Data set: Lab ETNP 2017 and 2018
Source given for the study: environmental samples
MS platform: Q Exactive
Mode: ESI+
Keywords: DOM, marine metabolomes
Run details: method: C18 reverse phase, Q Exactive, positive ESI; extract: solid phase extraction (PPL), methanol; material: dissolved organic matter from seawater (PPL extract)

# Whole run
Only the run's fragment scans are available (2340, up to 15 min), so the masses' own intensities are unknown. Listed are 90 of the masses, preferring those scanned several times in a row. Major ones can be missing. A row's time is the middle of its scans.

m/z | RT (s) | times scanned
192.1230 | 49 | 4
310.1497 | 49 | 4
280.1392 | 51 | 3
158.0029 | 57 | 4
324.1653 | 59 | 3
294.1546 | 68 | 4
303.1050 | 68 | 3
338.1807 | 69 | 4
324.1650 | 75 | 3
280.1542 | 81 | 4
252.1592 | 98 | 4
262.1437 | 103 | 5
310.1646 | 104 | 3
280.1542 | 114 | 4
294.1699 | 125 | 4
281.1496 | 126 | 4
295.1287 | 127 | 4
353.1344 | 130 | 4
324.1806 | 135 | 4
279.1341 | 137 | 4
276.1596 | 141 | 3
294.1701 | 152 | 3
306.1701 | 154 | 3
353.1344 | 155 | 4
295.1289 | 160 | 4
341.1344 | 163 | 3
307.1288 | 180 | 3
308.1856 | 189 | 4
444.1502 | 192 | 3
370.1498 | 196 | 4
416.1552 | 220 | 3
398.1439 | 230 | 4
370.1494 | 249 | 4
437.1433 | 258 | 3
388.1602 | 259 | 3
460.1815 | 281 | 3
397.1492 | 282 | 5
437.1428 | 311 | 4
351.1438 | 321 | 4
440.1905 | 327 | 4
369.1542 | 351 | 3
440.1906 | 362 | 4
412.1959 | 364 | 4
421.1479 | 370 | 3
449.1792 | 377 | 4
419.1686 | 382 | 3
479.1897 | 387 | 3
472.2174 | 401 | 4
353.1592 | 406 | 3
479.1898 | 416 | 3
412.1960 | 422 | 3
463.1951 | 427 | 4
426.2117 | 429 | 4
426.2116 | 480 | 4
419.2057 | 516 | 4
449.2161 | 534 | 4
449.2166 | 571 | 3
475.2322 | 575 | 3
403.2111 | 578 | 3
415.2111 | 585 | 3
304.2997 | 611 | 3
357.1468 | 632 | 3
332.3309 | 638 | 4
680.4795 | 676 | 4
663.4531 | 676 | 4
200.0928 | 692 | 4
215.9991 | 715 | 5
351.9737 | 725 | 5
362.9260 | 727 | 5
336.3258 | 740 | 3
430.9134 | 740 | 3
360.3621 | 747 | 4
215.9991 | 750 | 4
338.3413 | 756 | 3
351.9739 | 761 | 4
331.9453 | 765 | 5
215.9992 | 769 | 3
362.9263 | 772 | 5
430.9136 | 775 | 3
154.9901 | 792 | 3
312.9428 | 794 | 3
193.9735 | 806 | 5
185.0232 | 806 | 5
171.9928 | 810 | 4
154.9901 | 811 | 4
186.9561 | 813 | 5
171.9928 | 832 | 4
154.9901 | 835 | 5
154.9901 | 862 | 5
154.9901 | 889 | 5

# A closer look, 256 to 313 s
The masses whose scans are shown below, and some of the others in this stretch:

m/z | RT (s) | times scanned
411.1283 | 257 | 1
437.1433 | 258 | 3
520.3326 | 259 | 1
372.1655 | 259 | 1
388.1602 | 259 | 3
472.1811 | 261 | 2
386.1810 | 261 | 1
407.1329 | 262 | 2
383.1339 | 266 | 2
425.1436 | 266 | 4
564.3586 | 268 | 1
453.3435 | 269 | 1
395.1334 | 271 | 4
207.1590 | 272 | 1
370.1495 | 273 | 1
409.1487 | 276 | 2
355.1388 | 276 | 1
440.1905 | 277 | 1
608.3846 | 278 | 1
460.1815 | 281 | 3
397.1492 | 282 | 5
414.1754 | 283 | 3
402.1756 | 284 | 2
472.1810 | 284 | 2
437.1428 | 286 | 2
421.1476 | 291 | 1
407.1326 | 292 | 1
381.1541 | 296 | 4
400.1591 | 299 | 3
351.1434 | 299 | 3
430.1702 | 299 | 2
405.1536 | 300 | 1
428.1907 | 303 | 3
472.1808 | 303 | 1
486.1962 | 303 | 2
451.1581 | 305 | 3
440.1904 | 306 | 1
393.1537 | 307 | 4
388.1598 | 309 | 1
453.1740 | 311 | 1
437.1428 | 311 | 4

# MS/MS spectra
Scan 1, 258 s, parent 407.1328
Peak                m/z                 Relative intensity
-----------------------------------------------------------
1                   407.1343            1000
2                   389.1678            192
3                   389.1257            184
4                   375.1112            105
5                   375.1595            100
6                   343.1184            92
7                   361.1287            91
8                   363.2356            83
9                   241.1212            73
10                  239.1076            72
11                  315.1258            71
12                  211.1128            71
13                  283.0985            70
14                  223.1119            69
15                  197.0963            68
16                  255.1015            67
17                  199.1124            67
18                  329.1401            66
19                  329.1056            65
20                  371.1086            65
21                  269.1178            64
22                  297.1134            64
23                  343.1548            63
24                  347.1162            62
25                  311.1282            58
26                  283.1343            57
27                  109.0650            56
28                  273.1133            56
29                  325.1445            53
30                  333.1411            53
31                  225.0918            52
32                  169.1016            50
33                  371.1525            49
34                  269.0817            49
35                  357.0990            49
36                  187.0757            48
Tentative composition C20H23O9+. A better scan would help confirm this.

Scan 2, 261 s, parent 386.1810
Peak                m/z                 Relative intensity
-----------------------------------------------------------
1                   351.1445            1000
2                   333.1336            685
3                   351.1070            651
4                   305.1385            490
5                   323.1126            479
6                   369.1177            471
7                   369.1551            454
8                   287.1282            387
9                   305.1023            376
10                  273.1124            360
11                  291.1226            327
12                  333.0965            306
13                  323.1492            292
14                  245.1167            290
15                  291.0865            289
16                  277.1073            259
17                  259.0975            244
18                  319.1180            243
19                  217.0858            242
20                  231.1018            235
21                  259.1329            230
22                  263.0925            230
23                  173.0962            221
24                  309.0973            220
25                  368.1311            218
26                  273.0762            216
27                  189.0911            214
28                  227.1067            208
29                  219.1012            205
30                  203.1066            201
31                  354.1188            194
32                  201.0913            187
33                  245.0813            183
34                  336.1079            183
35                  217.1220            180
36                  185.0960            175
Ion C18H28NO8+, likely [M+NH4]+ of C18H24O8; structure open. (p = 0.96).
Peaks:
- 173.0962 C12H13O+
- 185.0960 C13H13O+
- 189.0911 C12H13O2+
- 201.0913 C13H13O2+
- 203.1066 C13H15O2+
- 217.1220 C14H17O2+
- 219.1012 C13H15O3+
- 227.1067 C15H15O2+
- 245.1167 C15H17O3+
- 259.0975 C15H15O4+
- 259.1329 C16H19O3+
- 273.0762 C15H13O5+
- 273.1124 C16H17O4+
- 277.1073 C15H17O5+
- 287.1282 C17H19O4+
- 291.0865 C15H15O6+
- 291.1226 C16H19O5+
- 305.1023 C16H17O6+
- 305.1385 C17H21O5+
- 309.0973 C15H17O7+
- 319.1180 C17H19O6+
- 323.1126 C16H19O7+
- 323.1492 C17H23O6+ (loss of CH5NO2)
- 333.1336 C18H21O6+ (loss of 2 H2O + NH3)
- 351.1445 C18H23O7+ (loss of H2O + NH3)
- 369.1551 C18H25O8+ (loss of NH3)

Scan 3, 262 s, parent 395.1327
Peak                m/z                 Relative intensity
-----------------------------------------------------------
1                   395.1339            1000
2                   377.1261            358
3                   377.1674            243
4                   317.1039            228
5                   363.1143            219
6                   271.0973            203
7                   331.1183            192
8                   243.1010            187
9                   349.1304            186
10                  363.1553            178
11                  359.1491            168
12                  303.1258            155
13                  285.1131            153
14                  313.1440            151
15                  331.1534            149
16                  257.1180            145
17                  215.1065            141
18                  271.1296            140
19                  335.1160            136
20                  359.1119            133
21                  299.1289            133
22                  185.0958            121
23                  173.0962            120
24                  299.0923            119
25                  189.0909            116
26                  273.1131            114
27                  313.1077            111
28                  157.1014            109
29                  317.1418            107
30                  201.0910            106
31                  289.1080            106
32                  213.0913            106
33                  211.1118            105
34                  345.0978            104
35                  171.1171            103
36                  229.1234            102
Ion formula C19H23O9+; adduct and structure open. A better scan would help confirm this.

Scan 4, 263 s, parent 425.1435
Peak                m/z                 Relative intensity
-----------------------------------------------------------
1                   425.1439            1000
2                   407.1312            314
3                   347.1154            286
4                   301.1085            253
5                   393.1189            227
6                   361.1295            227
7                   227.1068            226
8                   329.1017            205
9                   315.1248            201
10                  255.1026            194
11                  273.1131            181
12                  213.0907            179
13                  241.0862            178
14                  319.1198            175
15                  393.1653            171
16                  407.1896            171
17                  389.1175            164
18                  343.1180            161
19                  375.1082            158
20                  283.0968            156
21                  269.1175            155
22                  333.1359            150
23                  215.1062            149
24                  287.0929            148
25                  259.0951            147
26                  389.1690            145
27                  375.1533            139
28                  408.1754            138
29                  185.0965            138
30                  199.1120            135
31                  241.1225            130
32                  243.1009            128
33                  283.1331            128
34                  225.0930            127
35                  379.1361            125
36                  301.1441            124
Ion C20H25O10+, likely [M+H]+ of C20H24O10; structure open. (p = 0.85).
Peaks:
- 185.0965 C13H13O+
- 199.1120 C14H15O+
- 213.0907 C14H13O2+
- 215.1062 C14H15O2+
- 227.1068 C15H15O2+
- 241.0862 C15H13O3+
- 241.1225 C16H17O2+
- 243.1009 C15H15O3+
- 255.1026 C16H15O3+
- 269.1175 C17H17O3+
- 273.1131 C16H17O4+
- 283.0968 C17H15O4+
- 283.1331 C18H19O3+
- 301.1441 C18H21O4+
- 329.1017 C18H17O6+
- 343.1180 C19H19O6+
- 375.1082 C19H19O8+
- 393.1189 C19H21O9+ (loss of CH4O)
- 425.1439 C20H25O10+ (precursor)

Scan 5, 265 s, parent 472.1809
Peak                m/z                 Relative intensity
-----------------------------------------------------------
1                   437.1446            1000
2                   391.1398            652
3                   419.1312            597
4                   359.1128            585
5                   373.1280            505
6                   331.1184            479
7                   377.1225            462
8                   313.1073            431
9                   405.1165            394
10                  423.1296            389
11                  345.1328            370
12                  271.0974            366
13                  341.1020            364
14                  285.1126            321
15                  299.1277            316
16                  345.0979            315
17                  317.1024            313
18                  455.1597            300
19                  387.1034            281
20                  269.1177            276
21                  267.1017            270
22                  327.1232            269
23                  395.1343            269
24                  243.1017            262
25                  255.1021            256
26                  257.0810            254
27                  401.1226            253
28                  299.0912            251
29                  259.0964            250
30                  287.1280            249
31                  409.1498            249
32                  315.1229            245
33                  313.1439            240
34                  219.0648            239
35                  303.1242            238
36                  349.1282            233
Ion C21H30NO11+, likely [M+NH4]+ of C21H26O11; structure open. (p = 0.97).
Peaks:
- 219.0648 C12H11O4+
- 243.1017 C15H15O3+
- 255.1021 C16H15O3+
- 257.0810 C15H13O4+
- 259.0964 C15H15O4+
- 287.1280 C17H19O4+
- 299.1277 C18H19O4+
- 313.1073 C18H17O5+
- 313.1439 C19H21O4+
- 315.1229 C18H19O5+
- 327.1232 C19H19O5+
- 331.1184 C18H19O6+
- 341.1020 C19H17O6+
- 345.0979 C18H17O7+
- 345.1328 C19H21O6+
- 349.1282 C18H21O7+
- 359.1128 C19H19O7+
- 373.1280 C20H21O7+
- 377.1225 C19H21O8+
- 391.1398 C20H23O8+
- 395.1343 C19H23O9+ (loss of C2H7NO2)
- 401.1226 C21H21O8+
- 409.1498 C20H25O9+ (loss of CH5NO2)
- 423.1296 C20H23O10+
- 437.1446 C21H25O10+ (loss of H2O + NH3)

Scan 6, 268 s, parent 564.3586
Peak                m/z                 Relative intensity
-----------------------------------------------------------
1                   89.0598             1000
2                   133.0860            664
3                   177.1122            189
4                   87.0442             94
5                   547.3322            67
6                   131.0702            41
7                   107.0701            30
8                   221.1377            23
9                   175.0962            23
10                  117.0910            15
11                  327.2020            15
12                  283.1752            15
Level 2: dodecaethylene glycol | C24H50O13 | [M+NH4]+ | OCCOCCOCCOCCOCCOCCOCCOCCOCCOCCOCCOCCO. Belongs to Organooxygen compounds.
Peaks:
- 87.0442 C4H7O2+
- 89.0598 C4H9O2+ (piece *CCOCCO)
- 117.0910 C6H13O2+
- 131.0702 C6H11O3+
- 133.0860 C6H13O3+ (piece *CCOCCOCCO)
- 175.0962 C8H15O4+
- 177.1122 C8H17O4+ (piece *CCOCCOCCOCCO)
- 221.1377 C10H21O5+ (piece *CCOCCOCCOCCOCCO)
- 547.3322 C24H51O13+ (loss of NH3)

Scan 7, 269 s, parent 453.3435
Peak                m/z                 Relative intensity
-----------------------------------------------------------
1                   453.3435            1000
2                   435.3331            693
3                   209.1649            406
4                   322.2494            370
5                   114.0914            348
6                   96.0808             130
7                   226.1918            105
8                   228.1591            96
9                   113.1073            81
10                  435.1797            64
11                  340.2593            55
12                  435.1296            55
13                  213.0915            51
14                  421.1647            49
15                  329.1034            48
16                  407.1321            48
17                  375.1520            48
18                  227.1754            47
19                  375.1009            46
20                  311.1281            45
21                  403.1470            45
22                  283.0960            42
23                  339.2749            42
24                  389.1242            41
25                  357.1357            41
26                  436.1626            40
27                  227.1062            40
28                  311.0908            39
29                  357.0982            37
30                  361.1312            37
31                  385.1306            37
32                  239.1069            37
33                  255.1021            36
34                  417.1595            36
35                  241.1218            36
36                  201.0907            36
Ion formula C24H45N4O4+; adduct and structure open. (p = 0.99). Class: Lactams.
Peaks:
- 96.0808 C6H10N+
- 113.1073 C6H13N2+
- 114.0914 C6H12NO+
- 201.0907 C13H13O2+
- 209.1649 C12H21N2O+
- 213.0915 C14H13O2+
- 226.1918 C12H24N3O+
- 227.1062 C15H15O2+
- 227.1754 C12H23N2O2+
- 228.1591 C12H22NO3+
- 239.1069 C16H15O2+
- 241.1218 C16H17O2+
- 322.2494 C18H32N3O2+
- 339.2749 C18H35N4O2+
- 340.2593 C18H34N3O3+
- 435.3331 C24H43N4O3+ (loss of H2O)
- 453.3435 C24H45N4O4+ (precursor)

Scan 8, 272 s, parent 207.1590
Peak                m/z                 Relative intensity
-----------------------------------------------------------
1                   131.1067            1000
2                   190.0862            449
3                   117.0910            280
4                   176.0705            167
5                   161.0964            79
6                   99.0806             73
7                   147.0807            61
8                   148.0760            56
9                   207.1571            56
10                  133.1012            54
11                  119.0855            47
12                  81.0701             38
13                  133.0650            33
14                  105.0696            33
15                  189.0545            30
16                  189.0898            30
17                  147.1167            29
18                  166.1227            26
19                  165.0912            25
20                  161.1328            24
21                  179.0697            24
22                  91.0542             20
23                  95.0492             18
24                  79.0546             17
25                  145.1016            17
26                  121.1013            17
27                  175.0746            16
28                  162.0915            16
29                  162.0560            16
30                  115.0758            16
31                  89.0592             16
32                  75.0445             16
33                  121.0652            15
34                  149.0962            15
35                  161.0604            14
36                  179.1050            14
Ion C10H23O4+, likely [M+H]+ of C10H22O4; structure open. (p = 0.97). Class: Organooxygen compounds.
Peaks:
- 99.0806 C6H11O+
- 117.0910 C6H13O2+ (loss of C4H10O2)
- 119.0855 C9H11+
- 131.1067 C7H15O2+ (loss of C3H8O2)
- 207.1571 C10H23O4+ (precursor)

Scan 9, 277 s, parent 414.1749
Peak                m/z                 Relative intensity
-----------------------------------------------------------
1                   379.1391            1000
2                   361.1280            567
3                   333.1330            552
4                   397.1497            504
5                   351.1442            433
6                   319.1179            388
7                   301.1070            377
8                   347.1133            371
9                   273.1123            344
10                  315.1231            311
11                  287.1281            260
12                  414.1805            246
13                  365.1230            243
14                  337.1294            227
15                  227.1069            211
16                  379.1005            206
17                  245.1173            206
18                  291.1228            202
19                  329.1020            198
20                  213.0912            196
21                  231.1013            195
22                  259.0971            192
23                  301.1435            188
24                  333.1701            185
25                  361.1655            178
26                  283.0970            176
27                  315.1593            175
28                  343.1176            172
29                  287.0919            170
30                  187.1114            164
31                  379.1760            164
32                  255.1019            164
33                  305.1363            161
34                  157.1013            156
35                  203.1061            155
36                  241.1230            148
Ion C19H28NO9+, likely [M+NH4]+ of C19H24O9; structure open. (p = 0.97).
Peaks:
- 157.1013 C12H13+
- 187.1114 C13H15O+
- 203.1061 C13H15O2+
- 213.0912 C14H13O2+
- 227.1069 C15H15O2+
- 231.1013 C14H15O3+
- 241.1230 C16H17O2+
- 245.1173 C15H17O3+
- 255.1019 C16H15O3+
- 273.1123 C16H17O4+
- 283.0970 C17H15O4+
- 287.0919 C16H15O5+
- 287.1281 C17H19O4+
- 291.1228 C16H19O5+
- 301.1070 C17H17O5+
- 301.1435 C18H21O4+
- 315.1231 C18H19O5+
- 319.1179 C17H19O6+
- 329.1020 C18H17O6+
- 333.1330 C18H21O6+
- 343.1176 C19H19O6+
- 347.1133 C18H19O7+
- 351.1442 C18H23O7+ (loss of CH5NO2)
- 361.1280 C19H21O7+ (loss of 2 H2O + NH3)
- 365.1230 C18H21O8+
- 379.1391 C19H23O8+ (loss of H2O + NH3)
- 397.1497 C19H25O9+ (loss of NH3)
- 414.1805 C19H28NO9+ (precursor)

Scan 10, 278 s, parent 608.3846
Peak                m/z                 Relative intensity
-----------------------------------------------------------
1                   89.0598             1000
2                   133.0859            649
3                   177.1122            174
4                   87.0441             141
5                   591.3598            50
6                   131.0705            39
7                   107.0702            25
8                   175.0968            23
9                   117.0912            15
Best structure, with high confidence: HO-PEG13-OH, OCCOCCOCCOCCOCCOCCOCCOCCOCCOCCOCCOCCOCCO (C26H54O14, [M+NH4]+). (p = 0.97). Class: Organooxygen compounds.
Candidates for C26H54O14 [M+NH4]+, with the chance of each:
- HO-PEG13-OH, OCCOCCOCCOCCOCCOCCOCCOCCOCCOCCOCCOCCOCCO, p=97%
- not listed, p=3%
Peaks:
- 87.0441 C4H7O2+
- 89.0598 C4H9O2+ (piece *CCOCCO)
- 133.0859 C6H13O3+ (piece *CCOCCOCCO)
- 177.1122 C8H17O4+ (piece *CCOCCOCCOCCO)
- 591.3598 C26H55O14+ (loss of NH3)

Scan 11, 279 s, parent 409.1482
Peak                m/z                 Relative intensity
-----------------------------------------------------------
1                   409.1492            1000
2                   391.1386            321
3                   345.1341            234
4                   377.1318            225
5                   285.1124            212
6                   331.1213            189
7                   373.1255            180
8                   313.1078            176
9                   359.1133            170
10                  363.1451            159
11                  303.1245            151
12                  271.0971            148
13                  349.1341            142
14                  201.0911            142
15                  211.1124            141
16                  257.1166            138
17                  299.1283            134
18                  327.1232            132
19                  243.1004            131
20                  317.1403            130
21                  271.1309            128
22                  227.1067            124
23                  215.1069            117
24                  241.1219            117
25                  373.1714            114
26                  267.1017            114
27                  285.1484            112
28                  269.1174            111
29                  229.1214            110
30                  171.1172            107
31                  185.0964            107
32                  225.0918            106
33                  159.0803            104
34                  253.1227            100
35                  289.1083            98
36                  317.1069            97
Ion C20H25O9+, likely [M+H]+ of C20H24O9; structure open. (p = 0.92).
Peaks:
- 159.0803 C11H11O+
- 171.1172 C13H15+
- 185.0964 C13H13O+
- 201.0911 C13H13O2+
- 211.1124 C15H15O+
- 215.1069 C14H15O2+
- 225.0918 C15H13O2+
- 227.1067 C15H15O2+
- 229.1214 C15H17O2+
- 241.1219 C16H17O2+
- 253.1227 C17H17O2+
- 257.1166 C16H17O3+
- 267.1017 C17H15O3+
- 269.1174 C17H17O3+
- 271.0971 C16H15O4+
- 285.1124 C17H17O4+
- 285.1484 C18H21O3+
- 299.1283 C18H19O4+
- 313.1078 C18H17O5+
- 327.1232 C19H19O5+
- 345.1341 C19H21O6+ (loss of CH2O2 + H2O)
- 359.1133 C19H19O7+
- 391.1386 C20H23O8+ (loss of H2O)
- 409.1492 C20H25O9+ (precursor)

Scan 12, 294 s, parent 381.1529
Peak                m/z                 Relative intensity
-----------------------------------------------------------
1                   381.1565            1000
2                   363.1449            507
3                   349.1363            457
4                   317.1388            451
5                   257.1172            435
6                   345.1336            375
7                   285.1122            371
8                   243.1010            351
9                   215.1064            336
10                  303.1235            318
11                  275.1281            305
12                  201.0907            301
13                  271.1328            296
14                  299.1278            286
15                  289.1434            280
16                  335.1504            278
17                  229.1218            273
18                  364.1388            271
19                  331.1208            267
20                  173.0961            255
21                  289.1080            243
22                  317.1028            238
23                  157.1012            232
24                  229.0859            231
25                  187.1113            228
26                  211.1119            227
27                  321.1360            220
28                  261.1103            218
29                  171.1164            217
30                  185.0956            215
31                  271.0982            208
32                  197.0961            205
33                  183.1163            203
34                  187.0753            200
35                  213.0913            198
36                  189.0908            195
Ion C19H25O8+, likely [M+H]+ of C19H24O8; structure open. (p = 0.90).
Peaks:
- 157.1012 C12H13+
- 171.1164 C13H15+
- 173.0961 C12H13O+
- 183.1163 C14H15+
- 185.0956 C13H13O+
- 187.0753 C12H11O2+
- 187.1113 C13H15O+
- 189.0908 C12H13O2+
- 197.0961 C14H13O+
- 201.0907 C13H13O2+
- 211.1119 C15H15O+
- 213.0913 C14H13O2+
- 215.1064 C14H15O2+
- 229.0859 C14H13O3+
- 229.1218 C15H17O2+
- 243.1010 C15H15O3+
- 257.1172 C16H17O3+
- 271.1328 C17H19O3+
- 275.1281 C16H19O4+
- 285.1122 C17H17O4+
- 289.1080 C16H17O5+ (loss of C3H8O3)
- 289.1434 C17H21O4+ (loss of C2H4O4)
- 299.1278 C18H19O4+
- 303.1235 C17H19O5+ (loss of C2H6O3)
- 317.1028 C17H17O6+
- 317.1388 C18H21O5+ (loss of CH2O2 + H2O)
- 345.1336 C19H21O6+ (loss of 2 H2O)
- 363.1449 C19H23O7+ (loss of H2O)
- 381.1565 C19H25O8+ (precursor)

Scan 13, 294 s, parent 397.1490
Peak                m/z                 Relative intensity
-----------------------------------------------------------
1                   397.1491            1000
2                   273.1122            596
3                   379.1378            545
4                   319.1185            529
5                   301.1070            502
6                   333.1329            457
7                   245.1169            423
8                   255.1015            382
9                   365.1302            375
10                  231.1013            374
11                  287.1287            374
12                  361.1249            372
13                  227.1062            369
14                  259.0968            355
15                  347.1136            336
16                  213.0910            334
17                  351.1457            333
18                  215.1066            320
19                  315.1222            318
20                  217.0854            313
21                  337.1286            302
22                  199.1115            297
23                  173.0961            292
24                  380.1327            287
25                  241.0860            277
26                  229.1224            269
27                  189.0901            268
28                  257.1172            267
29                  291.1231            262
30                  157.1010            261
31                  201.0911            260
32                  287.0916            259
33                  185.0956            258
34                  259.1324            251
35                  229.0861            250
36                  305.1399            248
Ion formula C19H25O9+; adduct and structure open. (p = 1.00).
Peaks:
- 157.1010 C12H13+
- 173.0961 C12H13O+
- 185.0956 C13H13O+
- 189.0901 C12H13O2+
- 199.1115 C14H15O+
- 201.0911 C13H13O2+
- 213.0910 C14H13O2+
- 215.1066 C14H15O2+
- 217.0854 C13H13O3+
- 227.1062 C15H15O2+
- 229.0861 C14H13O3+
- 229.1224 C15H17O2+
- 231.1013 C14H15O3+
- 245.1169 C15H17O3+
- 255.1015 C16H15O3+
- 257.1172 C16H17O3+
- 259.0968 C15H15O4+
- 259.1324 C16H19O3+
- 273.1122 C16H17O4+
- 287.0916 C16H15O5+
- 287.1287 C17H19O4+
- 291.1231 C16H19O5+
- 301.1070 C17H17O5+
- 315.1222 C18H19O5+
- 319.1185 C17H19O6+ (loss of C2H6O3)
- 333.1329 C18H21O6+ (loss of CH2O2 + H2O)
- 337.1286 C17H21O7+ (loss of C2H4O2)
- 347.1136 C18H19O7+
- 379.1378 C19H23O8+ (loss of H2O)
- 397.1491 C19H25O9+ (precursor)

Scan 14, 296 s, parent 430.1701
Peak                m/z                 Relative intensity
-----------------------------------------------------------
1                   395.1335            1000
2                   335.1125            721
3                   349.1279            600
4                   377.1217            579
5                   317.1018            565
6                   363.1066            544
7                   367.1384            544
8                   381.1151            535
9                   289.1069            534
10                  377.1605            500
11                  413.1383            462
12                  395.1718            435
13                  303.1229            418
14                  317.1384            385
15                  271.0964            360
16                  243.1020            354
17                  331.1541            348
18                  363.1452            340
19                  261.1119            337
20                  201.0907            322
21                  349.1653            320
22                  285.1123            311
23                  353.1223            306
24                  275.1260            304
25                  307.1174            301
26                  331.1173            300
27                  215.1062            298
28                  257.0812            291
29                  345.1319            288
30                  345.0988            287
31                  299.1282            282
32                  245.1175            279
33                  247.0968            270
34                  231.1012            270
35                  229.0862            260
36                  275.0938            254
Ion formula C19H28NO10+; adduct and structure open. (p = 1.00).
Peaks:
- 201.0907 C13H13O2+
- 215.1062 C14H15O2+
- 229.0862 C14H13O3+
- 231.1012 C14H15O3+
- 245.1175 C15H17O3+
- 247.0968 C14H15O4+
- 261.1119 C15H17O4+
- 271.0964 C16H15O4+
- 285.1123 C17H17O4+
- 289.1069 C16H17O5+
- 299.1282 C18H19O4+
- 303.1229 C17H19O5+
- 307.1174 C16H19O6+
- 317.1018 C17H17O6+
- 317.1384 C18H21O5+
- 331.1173 C18H19O6+
- 335.1125 C17H19O7+
- 349.1279 C18H21O7+
- 353.1223 C17H21O8+ (loss of C2H7NO2)
- 363.1066 C18H19O8+
- 367.1384 C18H23O8+ (loss of CH5NO2)
- 395.1335 C19H23O9+ (loss of H2O + NH3)

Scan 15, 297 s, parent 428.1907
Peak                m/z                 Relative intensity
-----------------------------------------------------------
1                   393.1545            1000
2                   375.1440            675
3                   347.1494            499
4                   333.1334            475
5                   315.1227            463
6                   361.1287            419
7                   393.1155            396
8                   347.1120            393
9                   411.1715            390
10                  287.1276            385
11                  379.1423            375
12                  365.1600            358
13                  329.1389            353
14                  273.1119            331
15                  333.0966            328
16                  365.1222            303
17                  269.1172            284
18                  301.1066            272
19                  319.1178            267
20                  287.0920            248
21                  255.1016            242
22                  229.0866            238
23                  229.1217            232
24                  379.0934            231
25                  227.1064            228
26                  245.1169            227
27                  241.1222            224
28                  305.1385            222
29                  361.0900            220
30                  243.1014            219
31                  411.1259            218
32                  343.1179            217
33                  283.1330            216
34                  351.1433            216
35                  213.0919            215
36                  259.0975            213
Ion C20H30NO9+, likely [M+NH4]+ of C20H26O9; structure open. (p = 0.97).
Peaks:
- 213.0919 C14H13O2+
- 227.1064 C15H15O2+
- 229.0866 C14H13O3+
- 229.1217 C15H17O2+
- 245.1169 C15H17O3+
- 269.1172 C17H17O3+
- 283.1330 C18H19O3+
- 287.1276 C17H19O4+
- 301.1066 C17H17O5+
- 305.1385 C17H21O5+
- 315.1227 C18H19O5+
- 319.1178 C17H19O6+
- 329.1389 C19H21O5+
- 333.0966 C17H17O7+
- 333.1334 C18H21O6+
- 343.1179 C19H19O6+
- 347.1120 C18H19O7+
- 347.1494 C19H23O6+
- 351.1433 C18H23O7+ (loss of C2H7NO2)
- 361.1287 C19H21O7+
- 365.1222 C18H21O8+
- 365.1600 C19H25O7+ (loss of CH5NO2)
- 375.1440 C20H23O7+ (loss of 2 H2O + NH3)
- 393.1545 C20H25O8+ (loss of H2O + NH3)

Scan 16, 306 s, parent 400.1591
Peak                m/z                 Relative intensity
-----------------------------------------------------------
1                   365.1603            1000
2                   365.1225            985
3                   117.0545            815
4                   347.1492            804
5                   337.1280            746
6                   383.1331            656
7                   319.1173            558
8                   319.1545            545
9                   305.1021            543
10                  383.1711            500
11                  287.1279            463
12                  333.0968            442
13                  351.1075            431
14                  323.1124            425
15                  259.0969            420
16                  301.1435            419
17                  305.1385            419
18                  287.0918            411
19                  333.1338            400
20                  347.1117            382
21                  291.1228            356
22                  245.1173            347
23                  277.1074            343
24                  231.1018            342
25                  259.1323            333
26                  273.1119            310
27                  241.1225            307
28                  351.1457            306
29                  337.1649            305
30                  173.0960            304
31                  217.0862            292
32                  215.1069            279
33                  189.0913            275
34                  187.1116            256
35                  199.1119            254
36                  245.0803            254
Ion formula C18H26NO9+; adduct and structure open. (p = 0.97).
Peaks:
- 117.0545 C5H9O3+
- 173.0960 C12H13O+
- 187.1116 C13H15O+
- 189.0913 C12H13O2+
- 199.1119 C14H15O+
- 215.1069 C14H15O2+
- 217.0862 C13H13O3+
- 231.1018 C14H15O3+
- 241.1225 C16H17O2+
- 245.1173 C15H17O3+
- 259.0969 C15H15O4+
- 259.1323 C16H19O3+
- 273.1119 C16H17O4+
- 277.1074 C15H17O5+
- 287.0918 C16H15O5+
- 287.1279 C17H19O4+
- 291.1228 C16H19O5+
- 305.1021 C16H17O6+
- 305.1385 C17H21O5+ (loss of CH5NO4)
- 319.1173 C17H19O6+
- 323.1124 C16H19O7+ (loss of C2H7NO2)
- 333.0968 C17H17O7+
- 337.1280 C17H21O7+ (loss of CH5NO2)
- 347.1117 C18H19O7+ (loss of 2 H2O + NH3)
- 351.1075 C17H19O8+
- 365.1225 C18H21O8+ (loss of H2O + NH3)
- 383.1331 C18H23O9+ (loss of NH3)

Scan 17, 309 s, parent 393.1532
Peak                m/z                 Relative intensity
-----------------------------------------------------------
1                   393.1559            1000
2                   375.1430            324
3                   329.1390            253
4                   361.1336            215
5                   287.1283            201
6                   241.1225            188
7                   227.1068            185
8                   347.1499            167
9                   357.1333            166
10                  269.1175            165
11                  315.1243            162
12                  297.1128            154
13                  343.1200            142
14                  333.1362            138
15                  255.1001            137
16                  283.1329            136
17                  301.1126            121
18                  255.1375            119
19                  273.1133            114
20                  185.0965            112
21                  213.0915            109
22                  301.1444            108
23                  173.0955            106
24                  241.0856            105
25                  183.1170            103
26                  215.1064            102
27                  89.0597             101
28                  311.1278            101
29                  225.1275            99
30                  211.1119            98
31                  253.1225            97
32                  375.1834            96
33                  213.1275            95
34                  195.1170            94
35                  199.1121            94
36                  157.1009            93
Ion C20H25O8+, likely [M+H]+ of C20H24O8; structure open. (p = 0.90).
Peaks:
- 89.0597 C4H9O2+
- 157.1009 C12H13+
- 173.0955 C12H13O+
- 183.1170 C14H15+
- 185.0965 C13H13O+
- 195.1170 C15H15+
- 199.1121 C14H15O+
- 211.1119 C15H15O+
- 213.0915 C14H13O2+
- 213.1275 C15H17O+
- 215.1064 C14H15O2+
- 225.1275 C16H17O+
- 227.1068 C15H15O2+
- 241.0856 C15H13O3+
- 241.1225 C16H17O2+
- 253.1225 C17H17O2+
- 255.1375 C17H19O2+
- 269.1175 C17H17O3+
- 283.1329 C18H19O3+
- 287.1283 C17H19O4+
- 297.1128 C18H17O4+
- 301.1444 C18H21O4+ (loss of C2H4O4)
- 311.1278 C19H19O4+
- 329.1390 C19H21O5+ (loss of CH2O2 + H2O)
- 347.1499 C19H23O6+ (loss of CH2O2)
- 357.1333 C20H21O6+ (loss of 2 H2O)
- 375.1430 C20H23O7+ (loss of H2O)
- 393.1559 C20H25O8+ (precursor)

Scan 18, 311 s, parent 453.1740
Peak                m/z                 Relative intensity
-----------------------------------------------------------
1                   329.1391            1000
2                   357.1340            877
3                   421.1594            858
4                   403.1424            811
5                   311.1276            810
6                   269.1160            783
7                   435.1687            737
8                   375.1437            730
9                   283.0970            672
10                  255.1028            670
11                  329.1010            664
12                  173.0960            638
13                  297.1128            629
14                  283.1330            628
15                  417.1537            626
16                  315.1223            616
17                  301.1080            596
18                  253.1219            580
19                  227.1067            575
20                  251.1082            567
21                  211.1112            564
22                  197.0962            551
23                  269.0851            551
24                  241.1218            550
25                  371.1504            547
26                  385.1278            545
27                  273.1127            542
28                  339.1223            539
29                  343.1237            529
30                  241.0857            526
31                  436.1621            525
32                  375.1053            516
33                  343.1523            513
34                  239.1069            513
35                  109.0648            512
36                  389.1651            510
Tentative composition C22H29O10+. A better scan would help confirm this. (p = 0.79).
Peaks:
- 109.0648 C7H9O+
- 173.0960 C12H13O+
- 197.0962 C14H13O+
- 211.1112 C15H15O+
- 227.1067 C15H15O2+
- 239.1069 C16H15O2+
- 241.0857 C15H13O3+
- 241.1218 C16H17O2+
- 253.1219 C17H17O2+
- 273.1127 C16H17O4+
- 283.1330 C18H19O3+
- 301.1080 C17H17O5+
- 311.1276 C19H19O4+
- 315.1223 C18H19O5+
- 329.1391 C19H21O5+
- 339.1223 C20H19O5+
- 357.1340 C20H21O6+
- 375.1437 C20H23O7+ (loss of C2H6O3)
- 385.1278 C21H21O7+
- 417.1537 C22H25O8+ (loss of 2 H2O)

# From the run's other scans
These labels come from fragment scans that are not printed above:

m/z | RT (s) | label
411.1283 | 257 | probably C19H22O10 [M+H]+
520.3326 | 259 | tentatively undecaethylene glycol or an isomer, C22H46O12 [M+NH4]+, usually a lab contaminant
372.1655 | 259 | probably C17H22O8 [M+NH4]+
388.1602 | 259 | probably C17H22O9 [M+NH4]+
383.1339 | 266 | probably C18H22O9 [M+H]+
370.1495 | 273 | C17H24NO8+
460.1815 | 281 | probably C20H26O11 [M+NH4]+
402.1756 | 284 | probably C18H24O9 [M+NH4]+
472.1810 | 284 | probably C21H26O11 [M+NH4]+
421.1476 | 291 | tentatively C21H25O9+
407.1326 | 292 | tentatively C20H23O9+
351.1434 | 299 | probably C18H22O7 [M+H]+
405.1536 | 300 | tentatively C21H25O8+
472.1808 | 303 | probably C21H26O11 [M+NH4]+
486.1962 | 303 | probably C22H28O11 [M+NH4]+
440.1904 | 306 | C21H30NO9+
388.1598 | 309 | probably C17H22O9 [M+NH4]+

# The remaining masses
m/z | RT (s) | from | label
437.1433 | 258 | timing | probably [M+H-H2O]+ of the molecule that gives 472.1811 (C21H26O11)
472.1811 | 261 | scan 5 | probably C21H26O11 [M+NH4]+
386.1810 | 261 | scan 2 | probably C18H24O8 [M+NH4]+
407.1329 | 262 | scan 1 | tentatively C20H23O9+
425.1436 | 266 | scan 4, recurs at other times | probably C20H24O10 [M+H]+ (perhaps background, or a peak's tail)
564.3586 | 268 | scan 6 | putatively dodecaethylene glycol, C24H50O13 [M+NH4]+, usually a lab contaminant
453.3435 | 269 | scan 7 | C24H45N4O4+
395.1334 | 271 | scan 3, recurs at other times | probably C19H23O9+ (perhaps background, or a peak's tail)
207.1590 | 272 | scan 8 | probably C10H22O4 [M+H]+
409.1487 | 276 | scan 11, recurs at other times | probably C20H24O9 [M+H]+ (perhaps background, or a peak's tail)
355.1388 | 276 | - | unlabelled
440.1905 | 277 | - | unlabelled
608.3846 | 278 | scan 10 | HO-PEG13-OH, C26H54O14 [M+NH4]+, usually a lab contaminant
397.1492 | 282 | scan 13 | C19H25O9+
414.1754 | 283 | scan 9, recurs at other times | probably C19H24O9 [M+NH4]+ (perhaps background, or a peak's tail)
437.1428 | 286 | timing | probably [M+H-H2O]+ of the molecule that gives 472.1810 (C21H26O11)
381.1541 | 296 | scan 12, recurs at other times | probably C19H24O8 [M+H]+ (perhaps background, or a peak's tail)
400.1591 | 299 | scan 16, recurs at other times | C18H26NO9+ (perhaps background, or a peak's tail)
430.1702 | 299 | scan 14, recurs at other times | C19H28NO10+ (perhaps background, or a peak's tail)
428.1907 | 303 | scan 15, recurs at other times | probably C20H26O9 [M+NH4]+ (perhaps background, or a peak's tail)
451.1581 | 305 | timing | probably [M+H-H2O]+ of the molecule that gives 486.1962 (C22H28O11)
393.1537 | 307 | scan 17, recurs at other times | probably C20H24O8 [M+H]+ (perhaps background, or a peak's tail)
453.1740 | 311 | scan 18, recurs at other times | tentatively C22H29O10+ (perhaps background, or a peak's tail)
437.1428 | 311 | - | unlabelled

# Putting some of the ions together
- At 261 s, 2 masses probably come from one molecule, C21H26O11: 472.1811 [M+NH4]+ and 437.1433 [M+H-H2O]+.
- At 284 s, 2 masses probably come from one molecule, C21H26O11: 472.1810 [M+NH4]+ and 437.1428 [M+H-H2O]+.
- At 303 s, 2 masses probably come from one molecule, C22H28O11: 486.1962 [M+NH4]+ and 451.1581 [M+H-H2O]+.